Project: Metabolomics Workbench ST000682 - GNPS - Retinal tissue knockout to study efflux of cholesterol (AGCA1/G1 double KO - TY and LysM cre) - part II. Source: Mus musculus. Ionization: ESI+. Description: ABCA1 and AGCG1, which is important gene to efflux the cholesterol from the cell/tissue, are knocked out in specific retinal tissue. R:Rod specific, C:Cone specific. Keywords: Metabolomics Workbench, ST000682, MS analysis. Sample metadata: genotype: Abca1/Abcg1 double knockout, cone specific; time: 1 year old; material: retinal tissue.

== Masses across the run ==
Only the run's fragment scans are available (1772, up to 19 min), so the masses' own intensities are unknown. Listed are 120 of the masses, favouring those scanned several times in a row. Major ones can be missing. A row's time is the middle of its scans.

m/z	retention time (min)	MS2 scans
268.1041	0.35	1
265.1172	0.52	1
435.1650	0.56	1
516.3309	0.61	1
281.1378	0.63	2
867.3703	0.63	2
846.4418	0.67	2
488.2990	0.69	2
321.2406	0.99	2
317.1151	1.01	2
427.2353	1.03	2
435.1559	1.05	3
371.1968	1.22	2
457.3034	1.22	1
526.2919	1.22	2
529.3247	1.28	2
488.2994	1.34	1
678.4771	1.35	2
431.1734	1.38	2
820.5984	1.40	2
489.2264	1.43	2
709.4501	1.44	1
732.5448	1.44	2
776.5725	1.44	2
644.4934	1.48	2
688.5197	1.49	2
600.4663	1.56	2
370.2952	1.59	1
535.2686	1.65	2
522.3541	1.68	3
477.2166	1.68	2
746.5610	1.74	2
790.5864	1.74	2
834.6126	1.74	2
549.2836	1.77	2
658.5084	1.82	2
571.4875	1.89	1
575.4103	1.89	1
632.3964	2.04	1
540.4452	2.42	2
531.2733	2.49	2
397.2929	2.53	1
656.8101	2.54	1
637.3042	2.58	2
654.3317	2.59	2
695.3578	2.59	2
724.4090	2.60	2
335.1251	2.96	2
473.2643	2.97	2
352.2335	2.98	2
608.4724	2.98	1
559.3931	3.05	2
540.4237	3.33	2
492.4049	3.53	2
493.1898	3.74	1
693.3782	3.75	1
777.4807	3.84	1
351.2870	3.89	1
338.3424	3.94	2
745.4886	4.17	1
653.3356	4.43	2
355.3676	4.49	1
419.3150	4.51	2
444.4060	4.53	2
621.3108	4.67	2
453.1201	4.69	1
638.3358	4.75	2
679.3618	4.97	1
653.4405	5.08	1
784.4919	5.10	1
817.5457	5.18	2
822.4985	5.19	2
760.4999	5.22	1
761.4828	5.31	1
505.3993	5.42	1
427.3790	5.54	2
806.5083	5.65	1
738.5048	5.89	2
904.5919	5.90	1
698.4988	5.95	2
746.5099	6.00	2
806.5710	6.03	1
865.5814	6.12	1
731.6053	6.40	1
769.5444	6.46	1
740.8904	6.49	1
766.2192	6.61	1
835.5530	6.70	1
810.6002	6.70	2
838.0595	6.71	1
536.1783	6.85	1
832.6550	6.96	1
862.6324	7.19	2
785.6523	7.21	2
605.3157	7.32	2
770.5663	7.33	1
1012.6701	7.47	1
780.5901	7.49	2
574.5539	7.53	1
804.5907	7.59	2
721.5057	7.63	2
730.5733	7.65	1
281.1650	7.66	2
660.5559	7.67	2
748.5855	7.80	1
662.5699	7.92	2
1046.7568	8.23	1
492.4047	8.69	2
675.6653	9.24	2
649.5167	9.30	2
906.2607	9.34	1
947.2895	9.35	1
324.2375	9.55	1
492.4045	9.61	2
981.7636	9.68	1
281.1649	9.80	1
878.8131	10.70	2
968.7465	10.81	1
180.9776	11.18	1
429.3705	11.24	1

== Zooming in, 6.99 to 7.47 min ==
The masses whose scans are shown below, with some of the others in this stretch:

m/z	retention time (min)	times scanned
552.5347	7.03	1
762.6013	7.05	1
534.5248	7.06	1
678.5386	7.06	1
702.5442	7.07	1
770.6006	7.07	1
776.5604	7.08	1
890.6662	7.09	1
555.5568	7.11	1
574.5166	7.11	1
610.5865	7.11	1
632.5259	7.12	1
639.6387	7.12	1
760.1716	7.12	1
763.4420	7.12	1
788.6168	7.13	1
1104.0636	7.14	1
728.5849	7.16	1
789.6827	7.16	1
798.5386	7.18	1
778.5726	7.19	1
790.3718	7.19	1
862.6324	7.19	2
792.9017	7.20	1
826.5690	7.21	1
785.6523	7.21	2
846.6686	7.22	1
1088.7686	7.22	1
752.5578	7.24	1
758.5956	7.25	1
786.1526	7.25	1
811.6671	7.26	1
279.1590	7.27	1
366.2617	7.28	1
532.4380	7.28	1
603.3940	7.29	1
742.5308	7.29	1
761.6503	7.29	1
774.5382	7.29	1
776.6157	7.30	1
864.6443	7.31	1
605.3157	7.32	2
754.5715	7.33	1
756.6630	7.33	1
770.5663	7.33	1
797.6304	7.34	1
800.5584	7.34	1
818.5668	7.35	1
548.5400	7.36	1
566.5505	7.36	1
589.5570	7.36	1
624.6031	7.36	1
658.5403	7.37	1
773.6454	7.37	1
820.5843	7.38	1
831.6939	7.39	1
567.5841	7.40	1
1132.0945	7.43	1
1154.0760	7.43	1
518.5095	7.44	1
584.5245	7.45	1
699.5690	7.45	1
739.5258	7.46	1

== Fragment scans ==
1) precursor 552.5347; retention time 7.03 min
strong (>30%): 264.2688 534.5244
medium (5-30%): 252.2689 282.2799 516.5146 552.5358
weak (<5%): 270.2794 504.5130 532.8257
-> ceramide; Cer 18:1;O2/17:0; C35H69NO3; [M+H]+. Double-bond positions are not determined.
Annotated peaks:
- 252.2689 C17H34N+
- 264.2688 C18H34N+
- 282.2799 C18H36NO+
- 504.5130 C34H66NO+ (CH4O2 lost)
- 516.5146 C35H66NO+ (2 H2O lost)
- 534.5244 C35H68NO2+ (H2O lost)
- 552.5358 precursor

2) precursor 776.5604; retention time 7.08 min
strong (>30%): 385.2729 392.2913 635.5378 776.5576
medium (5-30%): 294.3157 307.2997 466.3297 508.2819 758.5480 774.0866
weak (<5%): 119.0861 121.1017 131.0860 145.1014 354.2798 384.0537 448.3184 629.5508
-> A weak lead: PE O-40:7, C45H78NO7P, [M+H]+.
Annotated peaks:
- 294.3157 C20H40N+
- 307.2997 C21H39O+
- 354.2798 C24H36NO+
- 392.2913 C20H43NO4P+
- 508.2819 C27H43NO6P+
- 758.5480 C45H77NO6P+ (H2O lost)
- 776.5576 precursor

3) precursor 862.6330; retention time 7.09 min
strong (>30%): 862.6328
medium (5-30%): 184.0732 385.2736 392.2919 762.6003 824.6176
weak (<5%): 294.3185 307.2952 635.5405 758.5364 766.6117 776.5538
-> Fragments are those of a phosphatidylcholine. Mass fits PC 42:6, C50H88NO8P, as [M+H]+.
Annotated peaks:
- 184.0732 C5H15NO4P+
- 392.2919 C20H43NO4P+
- 766.6117 C45H85NO6P+ (C5H4O2 lost)
- 824.6176 C47H87NO8P+ (C3H2 lost)
- 862.6328 precursor

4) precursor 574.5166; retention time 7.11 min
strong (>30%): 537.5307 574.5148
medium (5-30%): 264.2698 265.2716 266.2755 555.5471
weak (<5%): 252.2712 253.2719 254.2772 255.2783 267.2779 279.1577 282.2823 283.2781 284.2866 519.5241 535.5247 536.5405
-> Elutes with scan 1, and together they fit one molecule, C35H69NO3, as [M+H]+ there and [M+Na]+ here. The ion is then C35H69NNaO3+.

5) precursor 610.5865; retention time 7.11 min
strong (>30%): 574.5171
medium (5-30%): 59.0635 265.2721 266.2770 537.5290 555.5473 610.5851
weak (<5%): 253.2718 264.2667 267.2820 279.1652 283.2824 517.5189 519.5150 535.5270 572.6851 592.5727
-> Likely inorganic or metal-containing ion.

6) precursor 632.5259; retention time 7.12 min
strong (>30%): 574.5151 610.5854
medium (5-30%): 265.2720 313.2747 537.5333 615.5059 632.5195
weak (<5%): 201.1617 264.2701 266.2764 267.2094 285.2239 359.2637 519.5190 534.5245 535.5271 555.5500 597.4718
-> Ion formula probably C39H70NO5+. A better scan would help confirm this.

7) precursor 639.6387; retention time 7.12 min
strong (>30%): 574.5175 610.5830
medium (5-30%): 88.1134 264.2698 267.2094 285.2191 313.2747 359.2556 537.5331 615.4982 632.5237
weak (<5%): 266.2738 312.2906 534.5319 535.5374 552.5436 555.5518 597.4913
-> Ion formula probably C40H83N2O3+. Some main peaks are unassigned, so the spectrum may be mixed.

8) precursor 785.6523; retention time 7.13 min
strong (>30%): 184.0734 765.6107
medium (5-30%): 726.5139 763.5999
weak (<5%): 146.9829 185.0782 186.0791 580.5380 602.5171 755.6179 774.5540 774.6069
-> Ion formula probably C45H90N2O6P+.

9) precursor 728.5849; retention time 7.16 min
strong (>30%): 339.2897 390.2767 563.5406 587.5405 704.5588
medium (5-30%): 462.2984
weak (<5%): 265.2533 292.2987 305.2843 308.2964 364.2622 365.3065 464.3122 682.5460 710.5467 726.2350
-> Formula candidates: C45H78NO6+, score 0.19.

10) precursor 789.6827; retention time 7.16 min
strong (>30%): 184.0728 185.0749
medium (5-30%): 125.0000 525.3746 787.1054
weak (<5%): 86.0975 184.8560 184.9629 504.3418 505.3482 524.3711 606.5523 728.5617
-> [M+H]+ of SM 40:0;O2, C45H93N2O6P (rule-based lipid annotation). Sum composition; the individual chains are not resolved.
Annotated peaks:
- 125.0000 C2H6O4P+
- 184.0728 C5H15NO4P+

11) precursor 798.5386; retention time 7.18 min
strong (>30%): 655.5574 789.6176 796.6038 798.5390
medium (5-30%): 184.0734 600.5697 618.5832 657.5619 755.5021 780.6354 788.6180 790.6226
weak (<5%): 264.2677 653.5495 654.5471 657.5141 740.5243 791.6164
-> Ion formula probably C45H78NNaO7P+. A better scan would help confirm this. Some main peaks are unassigned, so the spectrum may be mixed.

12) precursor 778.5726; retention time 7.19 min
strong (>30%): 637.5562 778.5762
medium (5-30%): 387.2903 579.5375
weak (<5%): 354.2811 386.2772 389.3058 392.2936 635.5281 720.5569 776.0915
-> C45H81NO7P+; most likely C45H80NO7P as [M+H]+. No structure assigned. Class: Glycerophospholipids.
Annotated peaks:
- 387.2903 C25H39O3+
- 637.5562 C43H73O3+
- 778.5762 precursor

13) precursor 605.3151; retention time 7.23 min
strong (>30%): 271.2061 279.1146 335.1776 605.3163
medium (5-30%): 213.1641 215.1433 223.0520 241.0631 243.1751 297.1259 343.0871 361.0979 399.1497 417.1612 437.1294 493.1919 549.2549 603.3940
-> Formula C33H50O6P2, ion [M+H]+. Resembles Bis (2,4-di-tert-butylphenyl) pentaerythritol diphosphite (CC(C)(C)c1ccc(OP2OCC3(CO2)COP(Oc2ccc(C(C)(C)C)cc2C(C)(C)C)OC3)c(C(C)(C)C)c1) but not peak for peak; possibly an isomer.
Annotated peaks:
- 213.1641 C16H21+
- 215.1433 C15H19O+
- 223.0520 C11H12O3P+
- 243.1751 C17H23O+
- 271.2061 C19H27O+
- 279.1146 C15H20O3P+
- 335.1776 C19H28O3P+
- 605.3163 precursor

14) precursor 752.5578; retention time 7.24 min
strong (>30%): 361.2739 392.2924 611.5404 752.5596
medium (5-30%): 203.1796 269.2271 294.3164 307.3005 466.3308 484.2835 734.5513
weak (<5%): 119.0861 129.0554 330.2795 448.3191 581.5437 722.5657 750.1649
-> Lipid PE O-38:5 (C43H78NO7P, [M+H]+); chains and positions are not fixed.
Annotated peaks:
- 203.1796 C15H23+
- 269.2271 C20H29+
- 294.3164 C20H40N+
- 307.3005 C21H39O+
- 361.2739 C23H37O3+
- 392.2924 C20H43NO4P+
- 466.3308 C23H49NO6P+
- 484.2835 C25H43NO6P+
- 611.5404 C41H71O3+
- 734.5513 C43H77NO6P+ (H2O lost)
- 752.5596 precursor

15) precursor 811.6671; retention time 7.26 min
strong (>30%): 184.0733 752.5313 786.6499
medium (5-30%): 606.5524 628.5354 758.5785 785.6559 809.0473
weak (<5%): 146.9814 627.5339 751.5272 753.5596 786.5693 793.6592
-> C47H92N2O6P+; most likely C47H91N2O6P as [M+H]+. No structure assigned.

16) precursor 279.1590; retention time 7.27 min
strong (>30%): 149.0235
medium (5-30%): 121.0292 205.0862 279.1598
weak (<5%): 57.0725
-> Tentatively Dibutyl phthalate, CCCCOC(=O)c1ccccc1C(=O)OCCCC or a related isomer (C16H22O4, [M+H]+). Class: Benzene and substituted derivatives.
Chance of each structure for C16H22O4 [M+H]+:
- Dibutyl phthalate, CCCCOC(=O)c1ccccc1C(=O)OCCCC 0.41
- Octyl hydrogen phthalate, CCCCCCCCOC(=O)c1ccccc1C(=O)O 0.10
- Butyl isobutyl phthalate, CCCCOC(=O)c1ccccc1C(=O)OCC(C)C 0.09
- Diisobutyl phthalate, CC(C)COC(=O)c1ccccc1C(=O)OCC(C)C 0.08
- other 0.32
Annotated peaks:
- 121.0292 C7H5O2+
- 149.0235 C8H5O3+
- 205.0862 C12H13O3+ (C4H10O lost)
- 279.1598 precursor

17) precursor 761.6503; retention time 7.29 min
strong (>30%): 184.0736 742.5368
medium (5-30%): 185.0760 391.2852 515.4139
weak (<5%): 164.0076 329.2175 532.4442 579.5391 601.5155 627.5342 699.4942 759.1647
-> SM 38:0;O2, C43H89N2O6P, [M+H]+; sphingomyelin by its class-specific fragments.
Annotated peaks:
- 184.0736 C5H15NO4P+

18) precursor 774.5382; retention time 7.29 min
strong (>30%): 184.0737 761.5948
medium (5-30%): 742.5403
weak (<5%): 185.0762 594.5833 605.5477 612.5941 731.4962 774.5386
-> Comes out with scan 14, and together they fit one molecule, C43H78NO7P, as [M+H]+ there and [M+Na]+ here. So this ion is probably C43H78NNaO7P+.

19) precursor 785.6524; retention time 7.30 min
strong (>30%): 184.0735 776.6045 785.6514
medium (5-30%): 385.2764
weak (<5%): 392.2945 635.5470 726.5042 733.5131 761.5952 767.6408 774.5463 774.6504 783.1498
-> Fragments are those of a sphingomyelin. Mass fits SM 40:2;O2, C45H89N2O6P, as [M+H]+.
Annotated peaks:
- 184.0735 C5H15NO4P+
- 635.5470 C35H76N2O5P+
- 785.6514 precursor

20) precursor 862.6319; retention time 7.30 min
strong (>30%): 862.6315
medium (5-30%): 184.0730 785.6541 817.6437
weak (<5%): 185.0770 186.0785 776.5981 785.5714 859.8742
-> PC 42:6, C50H88NO8P, [M+H]+; phosphatidylcholine by its class-specific fragments.
Annotated peaks:
- 184.0730 C5H15NO4P+
- 776.5981 C46H83NO6P+ (C4H6O2 lost)
- 862.6315 precursor

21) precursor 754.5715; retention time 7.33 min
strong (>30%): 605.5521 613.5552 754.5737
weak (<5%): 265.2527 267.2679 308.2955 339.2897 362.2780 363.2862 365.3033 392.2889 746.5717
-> Ion formula probably C43H81NO7P+.
Annotated peaks:
- 605.5521 C39H73O4+
- 613.5552 C41H73O3+
- 754.5737 precursor

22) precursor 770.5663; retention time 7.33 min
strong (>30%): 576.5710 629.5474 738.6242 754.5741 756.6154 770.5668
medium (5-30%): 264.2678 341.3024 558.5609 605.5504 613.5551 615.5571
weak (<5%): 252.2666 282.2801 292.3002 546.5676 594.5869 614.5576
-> Ion formula probably C41H82NNaO8P+.

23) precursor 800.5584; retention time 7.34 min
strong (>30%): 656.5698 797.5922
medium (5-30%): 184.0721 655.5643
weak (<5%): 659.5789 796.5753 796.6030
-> Ion formula probably C45H80NNaO7P+. Another ion of the same compound would help confirm this.

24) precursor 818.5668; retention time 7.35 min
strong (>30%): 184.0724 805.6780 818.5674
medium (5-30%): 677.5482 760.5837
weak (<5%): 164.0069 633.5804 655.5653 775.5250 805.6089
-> Ion formula probably C45H82NNaO8P+.

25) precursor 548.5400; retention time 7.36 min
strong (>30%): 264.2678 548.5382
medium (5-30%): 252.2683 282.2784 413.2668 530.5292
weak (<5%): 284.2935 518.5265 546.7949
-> The ion is C36H70NO2+.
Annotated peaks:
- 252.2683 C17H34N+
- 264.2678 C18H34N+
- 282.2784 C18H36NO+
- 530.5292 C36H68NO+ (H2O lost)
- 548.5382 precursor

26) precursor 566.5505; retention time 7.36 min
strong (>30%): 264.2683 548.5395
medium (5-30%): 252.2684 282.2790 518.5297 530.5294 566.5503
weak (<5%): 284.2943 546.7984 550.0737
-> ceramide; Cer 18:1;O2/18:0; C36H71NO3; [M+H]+.
Annotated peaks:
- 252.2684 C17H34N+
- 264.2683 C18H34N+
- 282.2790 C18H36NO+
- 284.2943 C18H38NO+
- 518.5297 C35H68NO+ (CH4O2 lost)
- 530.5294 C36H68NO+ (2 H2O lost)
- 548.5395 C36H70NO2+ (H2O lost)
- 566.5503 precursor

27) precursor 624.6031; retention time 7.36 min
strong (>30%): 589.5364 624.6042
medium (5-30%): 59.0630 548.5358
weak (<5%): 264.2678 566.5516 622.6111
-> Likely inorganic or metal-containing ion.

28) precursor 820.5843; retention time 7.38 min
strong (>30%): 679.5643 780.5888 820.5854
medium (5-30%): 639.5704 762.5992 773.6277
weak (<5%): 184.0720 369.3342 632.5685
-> Fragments are those of a phosphatidylethanolamine. Mass fits PE 42:6, C47H82NO8P, as [M+H]+.
Annotated peaks:
- 639.5704 C43H75O3+
- 820.5854 precursor

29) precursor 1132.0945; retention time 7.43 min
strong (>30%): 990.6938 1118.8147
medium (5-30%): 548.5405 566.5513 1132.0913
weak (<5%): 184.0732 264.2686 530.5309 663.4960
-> Comes out with scan 26, and together they fit one molecule, C36H71NO3, as [M+H]+ there and [2M+H]+ here. So this ion is probably C72H143N2O6+.

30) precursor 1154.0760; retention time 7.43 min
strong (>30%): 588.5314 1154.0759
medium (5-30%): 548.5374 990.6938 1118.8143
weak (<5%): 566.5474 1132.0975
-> Appears at about the same time as scan 26, and the two masses fit one molecule, C36H71NO3, as [M+H]+ there and [2M+Na]+ here. The ion is then C72H142N2NaO6+.

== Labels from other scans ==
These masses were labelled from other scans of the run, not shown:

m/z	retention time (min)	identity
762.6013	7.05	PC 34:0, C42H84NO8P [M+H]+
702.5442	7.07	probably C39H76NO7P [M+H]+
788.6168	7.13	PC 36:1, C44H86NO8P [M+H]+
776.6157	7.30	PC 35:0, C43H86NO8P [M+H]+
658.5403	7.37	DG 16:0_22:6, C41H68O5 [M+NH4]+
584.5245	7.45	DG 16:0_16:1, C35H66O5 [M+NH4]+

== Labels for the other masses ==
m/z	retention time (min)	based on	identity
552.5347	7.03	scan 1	Cer 18:1;O2/17:0, C35H69NO3 [M+H]+
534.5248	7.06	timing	probably [M+H-H2O]+ of the molecule that gives 552.5347 (Cer 18:1;O2/17:0)
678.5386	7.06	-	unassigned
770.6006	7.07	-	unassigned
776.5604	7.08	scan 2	tentatively PE O-40:7, C45H78NO7P [M+H]+
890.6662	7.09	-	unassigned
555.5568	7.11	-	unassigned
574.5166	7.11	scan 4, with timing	probably [M+Na]+ of the molecule that gives 552.5347 (Cer 18:1;O2/17:0)
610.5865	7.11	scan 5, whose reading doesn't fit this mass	unassigned
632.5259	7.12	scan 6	tentatively C39H70NO5+
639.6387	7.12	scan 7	tentatively C40H83N2O3+ (the spectrum may be mixed)
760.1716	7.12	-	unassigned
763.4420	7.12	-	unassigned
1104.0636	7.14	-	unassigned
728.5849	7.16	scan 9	unassigned
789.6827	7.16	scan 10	SM 40:0;O2, C45H93N2O6P [M+H]+
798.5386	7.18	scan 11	tentatively C45H78NNaO7P+ (the spectrum may be mixed)
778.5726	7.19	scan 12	probably C45H80NO7P [M+H]+
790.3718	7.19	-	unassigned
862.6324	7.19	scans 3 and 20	PC 42:6, C50H88NO8P [M+H]+
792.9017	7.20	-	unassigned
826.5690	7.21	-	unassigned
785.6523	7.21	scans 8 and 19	SM 40:2;O2, C45H89N2O6P [M+H]+
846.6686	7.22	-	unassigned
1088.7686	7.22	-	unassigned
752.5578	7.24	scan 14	PE O-38:5, C43H78NO7P [M+H]+
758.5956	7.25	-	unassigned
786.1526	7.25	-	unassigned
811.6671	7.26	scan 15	probably C47H91N2O6P [M+H]+
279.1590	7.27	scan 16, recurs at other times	tentatively Dibutyl phthalate or an isomer, C16H22O4 [M+H]+, usually a lab contaminant (perhaps background, or a peak's tail)
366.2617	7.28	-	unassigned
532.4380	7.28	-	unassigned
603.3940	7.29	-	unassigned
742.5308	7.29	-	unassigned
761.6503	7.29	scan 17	SM 38:0;O2, C43H89N2O6P [M+H]+
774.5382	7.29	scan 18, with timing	probably [M+Na]+ of the molecule that gives 752.5578 (PE O-38:5)
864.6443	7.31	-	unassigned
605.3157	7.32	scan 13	tentatively Bis (2,4-di-tert-butylphenyl) pentaerythritol diphosphite or an isomer, C33H50O6P2 [M+H]+, usually a lab contaminant
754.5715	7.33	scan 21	tentatively C43H81NO7P+
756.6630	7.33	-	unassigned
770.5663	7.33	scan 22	tentatively C41H82NNaO8P+
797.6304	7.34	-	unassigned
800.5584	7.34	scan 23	tentatively C45H80NNaO7P+
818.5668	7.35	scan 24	tentatively C45H82NNaO8P+
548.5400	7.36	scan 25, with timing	probably [M+H-H2O]+ of the molecule that gives 566.5505 (Cer 18:1;O2/18:0)
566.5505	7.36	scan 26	Cer 18:1;O2/18:0, C36H71NO3 [M+H]+
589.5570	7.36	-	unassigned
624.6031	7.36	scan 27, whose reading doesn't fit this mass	unassigned
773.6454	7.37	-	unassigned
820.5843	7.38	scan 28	PE 42:6, C47H82NO8P [M+H]+
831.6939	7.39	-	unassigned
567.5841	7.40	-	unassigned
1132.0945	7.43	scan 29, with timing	probably [2M+H]+ of the molecule that gives 566.5505 (Cer 18:1;O2/18:0)
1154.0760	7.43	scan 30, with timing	probably [2M+Na]+ of the molecule that gives 566.5505 (Cer 18:1;O2/18:0)
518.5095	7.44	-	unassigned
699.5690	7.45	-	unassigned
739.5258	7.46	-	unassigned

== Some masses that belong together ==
- At 7.03 min, 3 masses probably come from one molecule, Cer 18:1;O2/17:0 (C35H69NO3): 552.5347 [M+H]+, 574.5166 [M+Na]+ and 534.5248 [M+H-H2O]+.
- At 7.24 min, 2 masses probably come from one molecule, PE O-38:5 (C43H78NO7P): 752.5578 [M+H]+ and 774.5382 [M+Na]+.
- At 7.36 min, 4 masses probably come from one molecule, Cer 18:1;O2/18:0 (C36H71NO3): 566.5505 [M+H]+, 548.5400 [M+H-H2O]+, 1132.0945 [2M+H]+ and 1154.0760 [2M+Na]+.